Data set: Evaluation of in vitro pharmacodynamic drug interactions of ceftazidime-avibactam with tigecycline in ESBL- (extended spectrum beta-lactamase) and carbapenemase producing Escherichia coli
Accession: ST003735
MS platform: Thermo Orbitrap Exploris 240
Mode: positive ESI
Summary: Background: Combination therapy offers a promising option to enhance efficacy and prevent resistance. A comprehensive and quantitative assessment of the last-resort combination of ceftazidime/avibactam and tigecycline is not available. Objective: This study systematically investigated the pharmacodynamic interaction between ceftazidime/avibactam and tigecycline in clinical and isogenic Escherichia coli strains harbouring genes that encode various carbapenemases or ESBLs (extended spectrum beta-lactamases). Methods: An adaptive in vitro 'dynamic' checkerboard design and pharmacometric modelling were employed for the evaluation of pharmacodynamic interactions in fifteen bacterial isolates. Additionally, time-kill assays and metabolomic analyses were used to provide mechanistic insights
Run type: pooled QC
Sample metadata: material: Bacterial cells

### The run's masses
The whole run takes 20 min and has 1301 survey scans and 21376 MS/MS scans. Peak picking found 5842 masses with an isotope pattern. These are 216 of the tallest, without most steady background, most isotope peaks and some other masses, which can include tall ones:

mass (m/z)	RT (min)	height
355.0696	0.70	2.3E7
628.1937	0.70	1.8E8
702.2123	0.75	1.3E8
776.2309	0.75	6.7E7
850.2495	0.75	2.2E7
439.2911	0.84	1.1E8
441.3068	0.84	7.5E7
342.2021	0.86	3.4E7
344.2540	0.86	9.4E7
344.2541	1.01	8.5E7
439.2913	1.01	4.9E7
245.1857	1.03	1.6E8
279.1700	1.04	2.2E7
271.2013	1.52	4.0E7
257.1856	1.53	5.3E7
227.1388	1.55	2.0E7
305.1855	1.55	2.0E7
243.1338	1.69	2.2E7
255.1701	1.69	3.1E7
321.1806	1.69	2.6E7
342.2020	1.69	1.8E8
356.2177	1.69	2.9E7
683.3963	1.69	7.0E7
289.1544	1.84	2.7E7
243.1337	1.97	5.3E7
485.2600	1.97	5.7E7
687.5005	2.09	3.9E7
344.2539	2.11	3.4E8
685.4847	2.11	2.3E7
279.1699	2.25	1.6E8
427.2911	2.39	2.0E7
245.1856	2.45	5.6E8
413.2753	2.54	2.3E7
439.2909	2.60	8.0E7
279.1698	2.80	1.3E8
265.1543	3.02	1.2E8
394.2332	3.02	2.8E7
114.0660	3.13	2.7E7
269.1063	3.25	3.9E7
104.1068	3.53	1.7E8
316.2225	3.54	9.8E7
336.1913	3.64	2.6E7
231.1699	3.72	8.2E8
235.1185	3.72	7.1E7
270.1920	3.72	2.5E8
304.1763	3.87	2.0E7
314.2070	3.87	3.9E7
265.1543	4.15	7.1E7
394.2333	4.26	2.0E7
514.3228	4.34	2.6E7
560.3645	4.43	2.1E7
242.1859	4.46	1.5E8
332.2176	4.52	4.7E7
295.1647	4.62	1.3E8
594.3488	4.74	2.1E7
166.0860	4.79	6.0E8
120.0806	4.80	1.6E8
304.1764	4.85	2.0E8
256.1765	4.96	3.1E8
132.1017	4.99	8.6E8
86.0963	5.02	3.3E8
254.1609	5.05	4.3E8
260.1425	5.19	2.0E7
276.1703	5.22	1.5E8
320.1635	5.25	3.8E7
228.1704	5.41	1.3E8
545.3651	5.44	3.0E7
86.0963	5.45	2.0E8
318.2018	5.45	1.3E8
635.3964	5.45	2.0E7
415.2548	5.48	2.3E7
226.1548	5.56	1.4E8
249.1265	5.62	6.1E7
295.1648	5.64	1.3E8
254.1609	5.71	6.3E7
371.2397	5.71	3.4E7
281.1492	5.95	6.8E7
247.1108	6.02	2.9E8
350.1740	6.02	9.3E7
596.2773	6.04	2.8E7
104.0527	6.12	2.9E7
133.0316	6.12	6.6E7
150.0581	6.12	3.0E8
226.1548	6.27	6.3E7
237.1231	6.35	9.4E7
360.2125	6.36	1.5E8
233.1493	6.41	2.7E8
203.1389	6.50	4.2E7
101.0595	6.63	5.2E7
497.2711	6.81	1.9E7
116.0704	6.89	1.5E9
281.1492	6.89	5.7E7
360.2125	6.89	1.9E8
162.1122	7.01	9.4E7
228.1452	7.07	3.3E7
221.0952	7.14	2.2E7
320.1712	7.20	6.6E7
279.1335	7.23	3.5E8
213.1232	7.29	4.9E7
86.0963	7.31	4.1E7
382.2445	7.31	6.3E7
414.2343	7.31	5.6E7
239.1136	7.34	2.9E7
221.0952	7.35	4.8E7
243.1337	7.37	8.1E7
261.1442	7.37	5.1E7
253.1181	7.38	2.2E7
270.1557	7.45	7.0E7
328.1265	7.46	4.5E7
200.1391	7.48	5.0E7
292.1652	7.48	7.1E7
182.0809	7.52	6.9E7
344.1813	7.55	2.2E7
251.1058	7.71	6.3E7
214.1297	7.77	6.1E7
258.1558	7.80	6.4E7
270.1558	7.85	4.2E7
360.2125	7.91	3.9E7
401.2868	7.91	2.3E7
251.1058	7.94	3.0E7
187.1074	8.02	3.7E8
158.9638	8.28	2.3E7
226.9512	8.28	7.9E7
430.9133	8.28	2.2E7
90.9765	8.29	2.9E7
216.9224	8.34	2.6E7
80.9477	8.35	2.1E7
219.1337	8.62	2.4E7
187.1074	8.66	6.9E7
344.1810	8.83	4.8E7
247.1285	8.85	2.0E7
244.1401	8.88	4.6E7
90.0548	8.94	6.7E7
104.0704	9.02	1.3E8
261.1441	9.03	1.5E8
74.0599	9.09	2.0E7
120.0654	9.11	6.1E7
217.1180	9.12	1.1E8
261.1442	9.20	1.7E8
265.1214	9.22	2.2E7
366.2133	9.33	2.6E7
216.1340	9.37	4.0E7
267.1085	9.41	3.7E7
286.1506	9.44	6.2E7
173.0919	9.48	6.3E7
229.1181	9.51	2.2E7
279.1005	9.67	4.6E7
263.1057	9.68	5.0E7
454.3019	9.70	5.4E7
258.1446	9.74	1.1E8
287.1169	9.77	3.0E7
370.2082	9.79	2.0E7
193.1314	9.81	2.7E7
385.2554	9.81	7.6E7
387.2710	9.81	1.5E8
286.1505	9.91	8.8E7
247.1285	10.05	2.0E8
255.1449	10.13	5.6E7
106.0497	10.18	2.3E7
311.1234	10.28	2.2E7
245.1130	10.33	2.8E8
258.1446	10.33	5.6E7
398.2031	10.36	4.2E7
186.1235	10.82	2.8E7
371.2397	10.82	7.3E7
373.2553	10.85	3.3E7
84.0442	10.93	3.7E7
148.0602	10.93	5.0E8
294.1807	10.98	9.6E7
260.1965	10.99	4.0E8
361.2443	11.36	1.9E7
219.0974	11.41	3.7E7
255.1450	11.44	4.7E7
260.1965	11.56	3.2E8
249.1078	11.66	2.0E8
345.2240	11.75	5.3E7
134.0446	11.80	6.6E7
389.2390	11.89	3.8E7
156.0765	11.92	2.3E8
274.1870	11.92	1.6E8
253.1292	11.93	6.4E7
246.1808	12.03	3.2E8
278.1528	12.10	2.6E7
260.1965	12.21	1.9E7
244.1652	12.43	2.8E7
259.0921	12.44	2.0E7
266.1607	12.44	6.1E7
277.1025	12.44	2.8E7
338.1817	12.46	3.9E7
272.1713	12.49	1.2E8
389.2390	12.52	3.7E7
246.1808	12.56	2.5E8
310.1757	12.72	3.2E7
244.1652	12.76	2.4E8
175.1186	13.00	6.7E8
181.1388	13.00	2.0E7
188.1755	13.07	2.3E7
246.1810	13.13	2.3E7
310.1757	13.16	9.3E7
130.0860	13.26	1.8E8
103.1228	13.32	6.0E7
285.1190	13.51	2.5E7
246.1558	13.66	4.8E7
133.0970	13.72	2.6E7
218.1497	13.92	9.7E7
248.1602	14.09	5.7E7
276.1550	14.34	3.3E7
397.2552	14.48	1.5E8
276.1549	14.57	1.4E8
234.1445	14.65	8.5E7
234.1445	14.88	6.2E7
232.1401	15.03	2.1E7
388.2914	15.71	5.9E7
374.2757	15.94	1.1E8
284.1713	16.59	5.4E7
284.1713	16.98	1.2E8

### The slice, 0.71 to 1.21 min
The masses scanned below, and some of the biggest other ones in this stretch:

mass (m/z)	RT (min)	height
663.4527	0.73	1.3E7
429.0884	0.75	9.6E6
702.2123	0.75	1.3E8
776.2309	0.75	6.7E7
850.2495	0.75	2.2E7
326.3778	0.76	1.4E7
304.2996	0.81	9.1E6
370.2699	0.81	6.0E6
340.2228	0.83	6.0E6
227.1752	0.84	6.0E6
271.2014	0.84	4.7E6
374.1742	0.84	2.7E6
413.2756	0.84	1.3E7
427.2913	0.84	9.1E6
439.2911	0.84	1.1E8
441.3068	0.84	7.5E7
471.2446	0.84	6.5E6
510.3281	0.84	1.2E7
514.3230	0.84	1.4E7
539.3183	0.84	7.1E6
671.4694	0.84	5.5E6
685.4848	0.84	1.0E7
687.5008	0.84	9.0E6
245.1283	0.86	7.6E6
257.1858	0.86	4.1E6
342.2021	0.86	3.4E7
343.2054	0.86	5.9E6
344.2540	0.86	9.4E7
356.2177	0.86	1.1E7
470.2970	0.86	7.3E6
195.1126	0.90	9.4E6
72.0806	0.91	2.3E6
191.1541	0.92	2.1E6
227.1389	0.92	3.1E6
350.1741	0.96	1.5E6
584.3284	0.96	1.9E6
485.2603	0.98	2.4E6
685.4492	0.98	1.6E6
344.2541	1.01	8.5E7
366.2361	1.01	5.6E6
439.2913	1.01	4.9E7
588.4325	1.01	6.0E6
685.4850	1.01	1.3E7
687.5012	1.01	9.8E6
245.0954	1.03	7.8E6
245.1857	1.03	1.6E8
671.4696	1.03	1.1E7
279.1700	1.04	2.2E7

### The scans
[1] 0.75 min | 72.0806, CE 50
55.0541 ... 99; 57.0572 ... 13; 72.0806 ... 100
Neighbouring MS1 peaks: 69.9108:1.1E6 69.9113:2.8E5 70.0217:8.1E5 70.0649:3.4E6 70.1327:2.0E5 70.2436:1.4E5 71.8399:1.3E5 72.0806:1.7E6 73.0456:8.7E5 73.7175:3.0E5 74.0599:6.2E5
Ion formula C4H10N+; adduct and structure open. Possibly formed in the source.
Assigned peaks:
  72.0806 = precursor
  55.0541 = C4H7+ (NH3 lost)

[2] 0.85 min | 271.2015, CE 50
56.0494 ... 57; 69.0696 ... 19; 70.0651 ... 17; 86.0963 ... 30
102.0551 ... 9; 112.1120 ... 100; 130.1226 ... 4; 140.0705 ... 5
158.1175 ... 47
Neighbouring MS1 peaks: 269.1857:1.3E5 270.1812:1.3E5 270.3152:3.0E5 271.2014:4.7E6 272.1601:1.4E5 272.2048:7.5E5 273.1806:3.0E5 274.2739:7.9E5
Likely formula C14H26N2O3 ([M+H]+, ion C14H27N2O3+).
Assigned peaks:
  158.1175 = C8H16NO2+
  140.0705 = C7H10NO2+
  130.1226 = C7H16NO+
  112.1120 = C7H14N+
  102.0551 = C4H8NO2+
  86.0963 = C5H12N+
  70.0651 = C4H8N+
  69.0696 = C5H9+
  56.0494 = C3H6N+

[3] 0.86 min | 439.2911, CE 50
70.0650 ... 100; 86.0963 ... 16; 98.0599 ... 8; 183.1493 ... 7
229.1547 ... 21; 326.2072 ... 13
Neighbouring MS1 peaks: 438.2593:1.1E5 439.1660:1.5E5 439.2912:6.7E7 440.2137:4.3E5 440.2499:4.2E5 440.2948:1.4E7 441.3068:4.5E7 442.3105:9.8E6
Likely formula C22H38N4O5 ([M+H]+, ion C22H39N4O5+). Class: Polypeptides.
Possible structures for C22H38N4O5 [M+H]+ (probability):
  CC(C)CC(N)C(=O)N1CCCC1C(=O)N1CCCC1C(=O)NC(CC(C)C)C(=O)O, p=0.04
  CCC(C)C(NC(=O)C1CCCN1C(=O)C1CCCN1C(=O)C(N)CC(C)C)C(=O)O (in silico), p=0.04
  CCC(C)C(N)C(=O)N1CCCC1C(=O)N1CCCC1C(=O)NC(C(=O)O)C(C)CC (in silico), p=0.03
  CCC(C)C(N)C(=O)N1CCCC1C(=O)N1CCCC1C(=O)NC(CC(C)C)C(=O)O (in silico), p=0.03
  something else, p=0.86
Assigned peaks:
  326.2072 = C16H28N3O4+
  229.1547 = C11H21N2O3+
  183.1493 = C10H19N2O+
  98.0599 = C5H8NO+
  86.0963 = C5H12N+
  70.0650 = C4H8N+

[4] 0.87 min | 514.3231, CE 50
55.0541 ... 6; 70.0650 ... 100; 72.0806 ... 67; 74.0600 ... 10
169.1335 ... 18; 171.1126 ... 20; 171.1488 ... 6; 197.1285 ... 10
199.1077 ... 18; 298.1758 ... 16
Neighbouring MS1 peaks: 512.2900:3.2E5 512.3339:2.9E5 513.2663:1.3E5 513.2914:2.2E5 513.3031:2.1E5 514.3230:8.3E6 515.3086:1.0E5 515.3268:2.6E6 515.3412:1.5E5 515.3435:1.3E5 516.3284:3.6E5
Likely formula C24H43N5O7 ([M+H]+, ion C24H44N5O7+). Class: Polypeptides.
Possible structures for C24H43N5O7 [M+H]+ (probability):
  CC(C)C(NC(=O)C(NC(=O)C(NC(=O)C1CCCN1C(=O)C(N)C(C)O)C(C)C)C(C)C)C(=O)O (in silico), p=0.22
  something else, p=0.78
Assigned peaks:
  298.1758 = C14H24N3O4+
  199.1077 = C9H15N2O3+
  197.1285 = C10H17N2O2+
  171.1488 = C9H19N2O+
  171.1126 = C8H15N2O2+
  169.1335 = C9H17N2O+
  74.0600 = C3H8NO+
  72.0806 = C4H10N+
  70.0650 = C4H8N+
  55.0541 = C4H7+

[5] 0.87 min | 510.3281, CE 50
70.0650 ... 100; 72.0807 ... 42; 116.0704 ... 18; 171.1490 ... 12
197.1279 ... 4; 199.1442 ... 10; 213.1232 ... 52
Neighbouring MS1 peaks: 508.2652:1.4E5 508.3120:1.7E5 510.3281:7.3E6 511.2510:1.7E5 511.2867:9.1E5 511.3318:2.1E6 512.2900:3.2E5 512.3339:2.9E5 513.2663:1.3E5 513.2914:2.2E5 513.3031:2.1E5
Ion formula C25H44N5O6+; adduct and structure open.
Assigned peaks:
  213.1232 = C10H17N2O3+
  199.1442 = C10H19N2O2+
  197.1279 = C10H17N2O2+
  171.1490 = C9H19N2O+
  116.0704 = C5H10NO2+
  72.0807 = C4H10N+
  70.0650 = C4H8N+

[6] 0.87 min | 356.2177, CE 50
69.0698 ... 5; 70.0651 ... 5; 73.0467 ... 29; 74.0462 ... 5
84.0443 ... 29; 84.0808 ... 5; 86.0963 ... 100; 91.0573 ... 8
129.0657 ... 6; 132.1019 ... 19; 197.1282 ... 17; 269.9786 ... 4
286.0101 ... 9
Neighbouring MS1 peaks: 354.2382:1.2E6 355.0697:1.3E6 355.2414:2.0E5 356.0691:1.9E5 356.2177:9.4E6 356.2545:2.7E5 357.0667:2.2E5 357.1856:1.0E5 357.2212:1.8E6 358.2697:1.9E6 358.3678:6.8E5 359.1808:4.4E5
Likely formula C17H29N3O5 ([M+H]+, ion C17H30N3O5+).
Assigned peaks:
  197.1282 = C10H17N2O2+
  132.1019 = C6H14NO2+
  129.0657 = C5H9N2O2+
  86.0963 = C5H12N+
  84.0808 = C5H10N+
  84.0443 = C4H6NO+
  70.0651 = C4H8N+
  69.0698 = C5H9+

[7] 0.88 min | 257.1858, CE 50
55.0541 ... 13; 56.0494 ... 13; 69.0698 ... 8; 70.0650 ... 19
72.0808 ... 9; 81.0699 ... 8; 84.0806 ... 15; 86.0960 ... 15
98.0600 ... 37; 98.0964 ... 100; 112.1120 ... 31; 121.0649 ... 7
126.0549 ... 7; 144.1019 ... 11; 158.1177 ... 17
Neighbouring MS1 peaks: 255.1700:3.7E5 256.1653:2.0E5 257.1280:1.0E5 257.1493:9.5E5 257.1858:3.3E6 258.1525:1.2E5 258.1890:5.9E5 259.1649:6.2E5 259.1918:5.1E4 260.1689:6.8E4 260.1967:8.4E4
Likely formula C13H24N2O3 ([M+H]+, ion C13H25N2O3+).
Assigned peaks:
  158.1177 = C8H16NO2+ (C5H9NO lost)
  144.1019 = C7H14NO2+
  126.0549 = C6H8NO2+
  121.0649 = C8H9O+
  112.1120 = C7H14N+
  98.0964 = C6H12N+
  98.0600 = C5H8NO+
  86.0960 = C5H12N+
  84.0806 = C5H10N+
  81.0699 = C6H9+
  72.0808 = C4H10N+
  70.0650 = C4H8N+
  69.0698 = C5H9+
  56.0494 = C3H6N+
  55.0541 = C4H7+

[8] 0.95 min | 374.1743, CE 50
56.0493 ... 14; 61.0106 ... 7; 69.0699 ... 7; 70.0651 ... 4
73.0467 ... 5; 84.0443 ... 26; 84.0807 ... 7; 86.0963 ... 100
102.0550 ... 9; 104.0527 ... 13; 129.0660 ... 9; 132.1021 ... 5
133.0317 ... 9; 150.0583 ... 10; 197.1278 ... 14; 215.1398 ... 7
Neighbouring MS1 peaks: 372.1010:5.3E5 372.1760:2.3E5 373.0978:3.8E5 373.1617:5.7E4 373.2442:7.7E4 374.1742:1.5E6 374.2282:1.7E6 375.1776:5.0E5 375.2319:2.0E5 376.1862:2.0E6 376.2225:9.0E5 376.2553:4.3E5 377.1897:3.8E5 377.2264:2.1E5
Tentatively Glu-Ile-Met, CCC(C)C(NC(=O)C(N)CCC(=O)O)C(=O)NC(CCSC)C(=O)O or a related isomer (C16H29N3O6S, [M+H-H2O]+). The spectrum may be mixed.
Possible structures for C16H29N3O6S [M+H-H2O]+ (probability):
  Glu-Ile-Met, CCC(C)C(NC(=O)C(N)CCC(=O)O)C(=O)NC(CCSC)C(=O)O, p=0.12
  something else, p=0.88
Assigned peaks:
  215.1398 = C10H19N2O3+
  197.1278 = C10H17N2O2+
  150.0583 = C5H12NO2S+
  133.0317 = C5H9O2S+
  132.1021 = C6H14NO2+
  129.0660 = C5H9N2O2+
  104.0527 = C4H10NS+
  102.0550 = C4H8NO2+
  86.0963 = C5H12N+
  84.0807 = C5H10N+
  84.0443 = C4H6NO+
  70.0651 = C4H8N+
  69.0699 = C5H9+
  61.0106 = C2H5S+
  56.0493 = C3H6N+

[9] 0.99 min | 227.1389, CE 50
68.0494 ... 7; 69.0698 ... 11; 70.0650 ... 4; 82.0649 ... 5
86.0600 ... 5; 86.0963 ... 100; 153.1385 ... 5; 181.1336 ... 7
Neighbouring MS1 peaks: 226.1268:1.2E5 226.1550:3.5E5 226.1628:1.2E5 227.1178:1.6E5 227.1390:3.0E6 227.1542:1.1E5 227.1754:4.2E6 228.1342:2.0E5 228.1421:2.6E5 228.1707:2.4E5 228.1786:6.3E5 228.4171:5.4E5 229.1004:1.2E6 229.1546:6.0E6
Likely formula C11H18N2O3 ([M+H]+, ion C11H19N2O3+). The spectrum may be mixed.
Possible structures for C11H18N2O3 [M+H]+ (probability):
  CCC(C)C1NC(=O)C2C(O)CCN2C1=O, p=0.08
  CCC(C)C1NC(=O)C2CCC(O)N2C1=O, p=0.05
  cyclo(2-Hydroxy-Pro-Leu), CC(C)CC1NC(=O)C2(O)CCCN2C1=O, p=0.04
  Staphyloamide A, CCC(C)C1NC(=O)C2(O)CCCN2C1=O, p=0.04
  CC(C)CC1NC(=O)C2C(O)CCN2C1=O, p=0.03
  something else, p=0.76
Assigned peaks:
  181.1336 = C10H17N2O+ (CH2O2 lost)
  153.1385 = C9H17N2+ (C2H2O3 lost)
  86.0963 = C5H12N+
  86.0600 = C4H8NO+
  82.0649 = C5H8N+
  70.0650 = C4H8N+
  69.0698 = C5H9+
  68.0494 = C4H6N+

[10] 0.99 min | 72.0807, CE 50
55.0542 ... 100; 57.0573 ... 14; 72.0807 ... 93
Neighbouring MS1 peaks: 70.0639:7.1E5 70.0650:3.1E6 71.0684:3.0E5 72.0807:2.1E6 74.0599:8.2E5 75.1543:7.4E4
Ion formula C4H10N+; adduct and structure open. Possibly formed in the source.
Assigned peaks:
  72.0807 = precursor
  55.0542 = C4H7+ (NH3 lost)

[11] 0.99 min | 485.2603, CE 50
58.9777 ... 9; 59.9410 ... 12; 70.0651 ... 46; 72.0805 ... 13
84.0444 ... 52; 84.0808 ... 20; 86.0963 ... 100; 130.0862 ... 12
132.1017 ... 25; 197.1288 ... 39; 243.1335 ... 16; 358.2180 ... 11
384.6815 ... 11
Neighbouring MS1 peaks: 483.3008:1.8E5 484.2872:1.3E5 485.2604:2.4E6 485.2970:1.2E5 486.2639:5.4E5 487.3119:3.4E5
Tentative composition C22H37N4O8+.
Assigned peaks:
  358.2180 = C13H32N3O8+
  243.1335 = C11H19N2O4+
  197.1288 = C10H17N2O2+
  132.1017 = C6H14NO2+
  130.0862 = C6H12NO2+
  86.0963 = C5H12N+
  84.0808 = C5H10N+
  84.0444 = C4H6NO+
  72.0805 = C4H10N+
  70.0651 = C4H8N+

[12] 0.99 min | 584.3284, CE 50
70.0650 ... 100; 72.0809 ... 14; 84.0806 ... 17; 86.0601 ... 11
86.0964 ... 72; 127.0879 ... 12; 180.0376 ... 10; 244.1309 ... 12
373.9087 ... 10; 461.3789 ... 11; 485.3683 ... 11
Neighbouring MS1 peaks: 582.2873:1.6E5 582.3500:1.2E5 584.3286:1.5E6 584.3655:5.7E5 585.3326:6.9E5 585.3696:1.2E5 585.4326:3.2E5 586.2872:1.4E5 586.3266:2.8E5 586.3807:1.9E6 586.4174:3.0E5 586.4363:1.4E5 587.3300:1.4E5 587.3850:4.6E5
Small ions: 86.0964 C5H12N+, 86.0601 C4H8NO+, 84.0806 C5H10N+, 72.0809 C4H10N+, 70.0650 C4H8N+. Often a marker: 86.0964 (leucine or isoleucine immonium), 84.0806 (lysine or pipecolate immonium), 70.0650 (proline immonium); isomers are possible. No confident formula. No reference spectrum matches.

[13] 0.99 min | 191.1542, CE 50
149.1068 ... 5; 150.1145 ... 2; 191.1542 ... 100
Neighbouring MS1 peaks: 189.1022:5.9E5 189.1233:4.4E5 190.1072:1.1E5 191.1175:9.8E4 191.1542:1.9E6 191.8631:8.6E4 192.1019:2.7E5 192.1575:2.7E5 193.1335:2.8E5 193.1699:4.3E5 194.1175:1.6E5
Likely formula C12H18N2 ([M+H]+, ion C12H19N2+).
Assigned peaks:
  191.1542 = precursor
  150.1145 = C9H14N2+•
  149.1068 = C9H13N2+ (C3H6 lost)

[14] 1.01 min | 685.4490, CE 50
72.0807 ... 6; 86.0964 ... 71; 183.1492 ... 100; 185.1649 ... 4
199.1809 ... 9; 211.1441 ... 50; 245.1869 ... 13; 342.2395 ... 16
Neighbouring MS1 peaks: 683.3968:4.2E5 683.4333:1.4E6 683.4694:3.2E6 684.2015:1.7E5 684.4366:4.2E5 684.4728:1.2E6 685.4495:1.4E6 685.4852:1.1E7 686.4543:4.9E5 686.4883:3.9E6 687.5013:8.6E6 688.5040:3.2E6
Small ions: 86.0964 C5H12N+, 72.0807 C4H10N+. Often a marker: 86.0964 (leucine or isoleucine immonium); isomers are possible. No confident formula. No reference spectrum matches. The spectrum may be mixed.

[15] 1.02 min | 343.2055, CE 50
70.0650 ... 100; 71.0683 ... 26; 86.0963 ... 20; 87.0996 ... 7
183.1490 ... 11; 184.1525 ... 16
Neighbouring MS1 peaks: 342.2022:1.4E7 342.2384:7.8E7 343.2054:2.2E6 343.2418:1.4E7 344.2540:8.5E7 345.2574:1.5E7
Likely formula C16H27N3O5 ([M+H]+, ion C16H28N3O5+). The selected precursor is its M+1 isotope peak. The spectrum may be mixed.

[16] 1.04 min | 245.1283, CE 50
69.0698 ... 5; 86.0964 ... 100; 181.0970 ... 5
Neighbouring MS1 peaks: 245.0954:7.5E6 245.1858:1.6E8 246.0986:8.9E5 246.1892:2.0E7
Tentatively cyclo(L-Phe-D-Pro), O=C1NC(Cc2ccccc2)C(=O)N2CCCC12 or a related isomer (C14H16N2O2, [M+H]+). The spectrum may be mixed.
Possible structures for C14H16N2O2 [M+H]+ (probability):
  cyclo(L-Phe-D-Pro), O=C1NC(Cc2ccccc2)C(=O)N2CCCC12, p=0.44
  something else, p=0.56
Assigned peaks:
  181.0970 = C9H13N2O2+ (C5H4 lost)
  86.0964 = C5H12N+
  69.0698 = C5H9+

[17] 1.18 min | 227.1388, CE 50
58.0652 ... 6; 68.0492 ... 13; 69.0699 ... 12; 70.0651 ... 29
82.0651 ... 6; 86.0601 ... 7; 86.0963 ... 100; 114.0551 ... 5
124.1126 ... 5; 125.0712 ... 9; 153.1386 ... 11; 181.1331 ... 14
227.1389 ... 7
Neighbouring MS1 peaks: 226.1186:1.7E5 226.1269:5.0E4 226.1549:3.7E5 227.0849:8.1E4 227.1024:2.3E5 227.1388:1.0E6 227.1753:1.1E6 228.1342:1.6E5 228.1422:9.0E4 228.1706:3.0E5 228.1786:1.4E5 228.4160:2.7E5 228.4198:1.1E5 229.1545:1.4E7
Likely formula C11H18N2O3 ([M+H]+, ion C11H19N2O3+). The spectrum may be mixed.
Possible structures for C11H18N2O3 [M+H]+ (probability):
  CCC(C)C1NC(=O)C2C(O)CCN2C1=O, p=0.08
  CCC(C)C1NC(=O)C2CCC(O)N2C1=O, p=0.05
  cyclo(2-Hydroxy-Pro-Leu), CC(C)CC1NC(=O)C2(O)CCCN2C1=O, p=0.04
  Staphyloamide A, CCC(C)C1NC(=O)C2(O)CCCN2C1=O, p=0.04
  CC(C)CC1NC(=O)C2C(O)CCN2C1=O, p=0.03
  something else, p=0.76
Assigned peaks:
  227.1389 = precursor
  181.1331 = C10H17N2O+ (CH2O2 lost)
  153.1386 = C9H17N2+ (C2H2O3 lost)
  125.0712 = C6H9N2O+
  124.1126 = C8H14N+
  114.0551 = C5H8NO2+
  86.0963 = C5H12N+
  86.0601 = C4H8NO+
  82.0651 = C5H8N+
  70.0651 = C4H8N+
  69.0699 = C5H9+
  68.0492 = C4H6N+
  58.0652 = C3H8N+

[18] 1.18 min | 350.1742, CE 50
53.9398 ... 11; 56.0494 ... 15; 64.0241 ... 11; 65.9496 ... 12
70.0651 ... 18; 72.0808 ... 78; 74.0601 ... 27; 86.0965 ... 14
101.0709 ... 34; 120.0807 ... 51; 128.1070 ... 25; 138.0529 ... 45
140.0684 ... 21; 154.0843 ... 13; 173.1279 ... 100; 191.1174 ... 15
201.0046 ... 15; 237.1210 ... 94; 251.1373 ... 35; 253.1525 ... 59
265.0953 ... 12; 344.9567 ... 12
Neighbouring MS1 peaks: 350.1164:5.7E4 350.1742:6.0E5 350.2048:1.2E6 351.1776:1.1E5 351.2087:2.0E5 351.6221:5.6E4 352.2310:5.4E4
Likely formula C14H27N3O5S ([M+H]+, ion C14H28N3O5S+). A better scan would help confirm this. The spectrum may be mixed.
Possible structures for C14H27N3O5S [M+H]+ (probability):
  Thr-Val-Met, CSCCC(NC(=O)C(NC(=O)C(N)C(C)O)C(C)C)C(=O)O, p=0.43
  something else, p=0.57
Assigned peaks:
  191.1174 = C11H15N2O+
  173.1279 = C8H17N2O2+
  128.1070 = C7H14NO+
  120.0807 = C8H10N+
  101.0709 = C4H9N2O+
  86.0965 = C5H12N+
  74.0601 = C3H8NO+
  72.0808 = C4H10N+
  70.0651 = C4H8N+
  56.0494 = C3H6N+

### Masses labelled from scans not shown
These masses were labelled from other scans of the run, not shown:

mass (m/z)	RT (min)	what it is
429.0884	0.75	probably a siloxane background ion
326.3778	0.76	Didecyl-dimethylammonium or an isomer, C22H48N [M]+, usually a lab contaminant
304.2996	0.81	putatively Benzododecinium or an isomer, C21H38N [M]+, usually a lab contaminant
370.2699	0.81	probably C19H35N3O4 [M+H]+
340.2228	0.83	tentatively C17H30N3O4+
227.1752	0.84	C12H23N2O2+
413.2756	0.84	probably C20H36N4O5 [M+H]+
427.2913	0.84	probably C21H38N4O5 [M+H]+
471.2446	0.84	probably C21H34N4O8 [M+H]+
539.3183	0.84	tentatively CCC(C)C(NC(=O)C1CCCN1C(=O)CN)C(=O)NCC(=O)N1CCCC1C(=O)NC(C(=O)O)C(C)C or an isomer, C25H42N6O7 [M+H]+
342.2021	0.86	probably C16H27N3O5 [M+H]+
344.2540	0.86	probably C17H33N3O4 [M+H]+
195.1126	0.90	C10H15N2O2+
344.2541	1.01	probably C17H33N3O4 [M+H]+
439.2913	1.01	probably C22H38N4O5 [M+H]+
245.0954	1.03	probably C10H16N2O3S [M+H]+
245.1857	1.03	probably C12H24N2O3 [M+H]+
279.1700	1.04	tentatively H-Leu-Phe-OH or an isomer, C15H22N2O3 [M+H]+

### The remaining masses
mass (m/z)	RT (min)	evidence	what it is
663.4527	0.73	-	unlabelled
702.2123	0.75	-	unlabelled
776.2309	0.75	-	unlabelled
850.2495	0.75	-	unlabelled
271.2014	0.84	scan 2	probably C14H26N2O3 [M+H]+
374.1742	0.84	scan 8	tentatively Glu-Ile-Met or an isomer, C16H29N3O6S [M+H-H2O]+ (the spectrum may be mixed)
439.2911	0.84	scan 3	probably C22H38N4O5 [M+H]+
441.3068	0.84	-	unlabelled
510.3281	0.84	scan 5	C25H44N5O6+
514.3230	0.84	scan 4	probably C24H43N5O7 [M+H]+
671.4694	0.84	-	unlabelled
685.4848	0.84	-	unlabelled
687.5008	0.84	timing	probably [2M+H]+ of the molecule that gives 344.2540 (C17H33N3O4)
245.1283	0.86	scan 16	tentatively cyclo(L-Phe-D-Pro) or an isomer, C14H16N2O2 [M+H]+ (the spectrum may be mixed)
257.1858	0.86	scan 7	probably C13H24N2O3 [M+H]+
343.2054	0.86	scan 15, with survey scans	probably an isotope peak of 342.2021
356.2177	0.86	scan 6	probably C17H29N3O5 [M+H]+
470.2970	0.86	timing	probably [2M+NH4]+ of the molecule that gives 227.1389 (C11H18N2O3)
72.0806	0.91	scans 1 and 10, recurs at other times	C4H10N+ (perhaps background, or a peak's tail)
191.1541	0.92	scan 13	probably C12H18N2 [M+H]+
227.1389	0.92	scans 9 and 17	probably C11H18N2O3 [M+H]+ (the spectrum may be mixed)
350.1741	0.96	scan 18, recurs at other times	probably C14H27N3O5S [M+H]+ (the spectrum may be mixed) (perhaps background, or a peak's tail)
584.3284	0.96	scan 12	unlabelled
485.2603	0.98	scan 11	tentatively C22H37N4O8+
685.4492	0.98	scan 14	unlabelled
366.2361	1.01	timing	probably [M+Na]+ of the molecule that gives 344.2541 (C17H33N3O4)
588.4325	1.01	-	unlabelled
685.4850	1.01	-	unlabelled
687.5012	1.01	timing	probably [2M+H]+ of the molecule that gives 344.2541 (C17H33N3O4)
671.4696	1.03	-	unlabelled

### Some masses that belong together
- At 0.86 min, 2 masses probably come from one molecule, C17H33N3O4: 344.2540 [M+H]+ and 687.5008 [2M+H]+.
- At 0.92 min, 2 masses probably come from one molecule, C11H18N2O3: 227.1389 [M+H]+ and 470.2970 [2M+NH4]+.
- At 1.01 min, 3 masses probably come from one molecule, C17H33N3O4: 344.2541 [M+H]+, 366.2361 [M+Na]+ and 687.5012 [2M+H]+.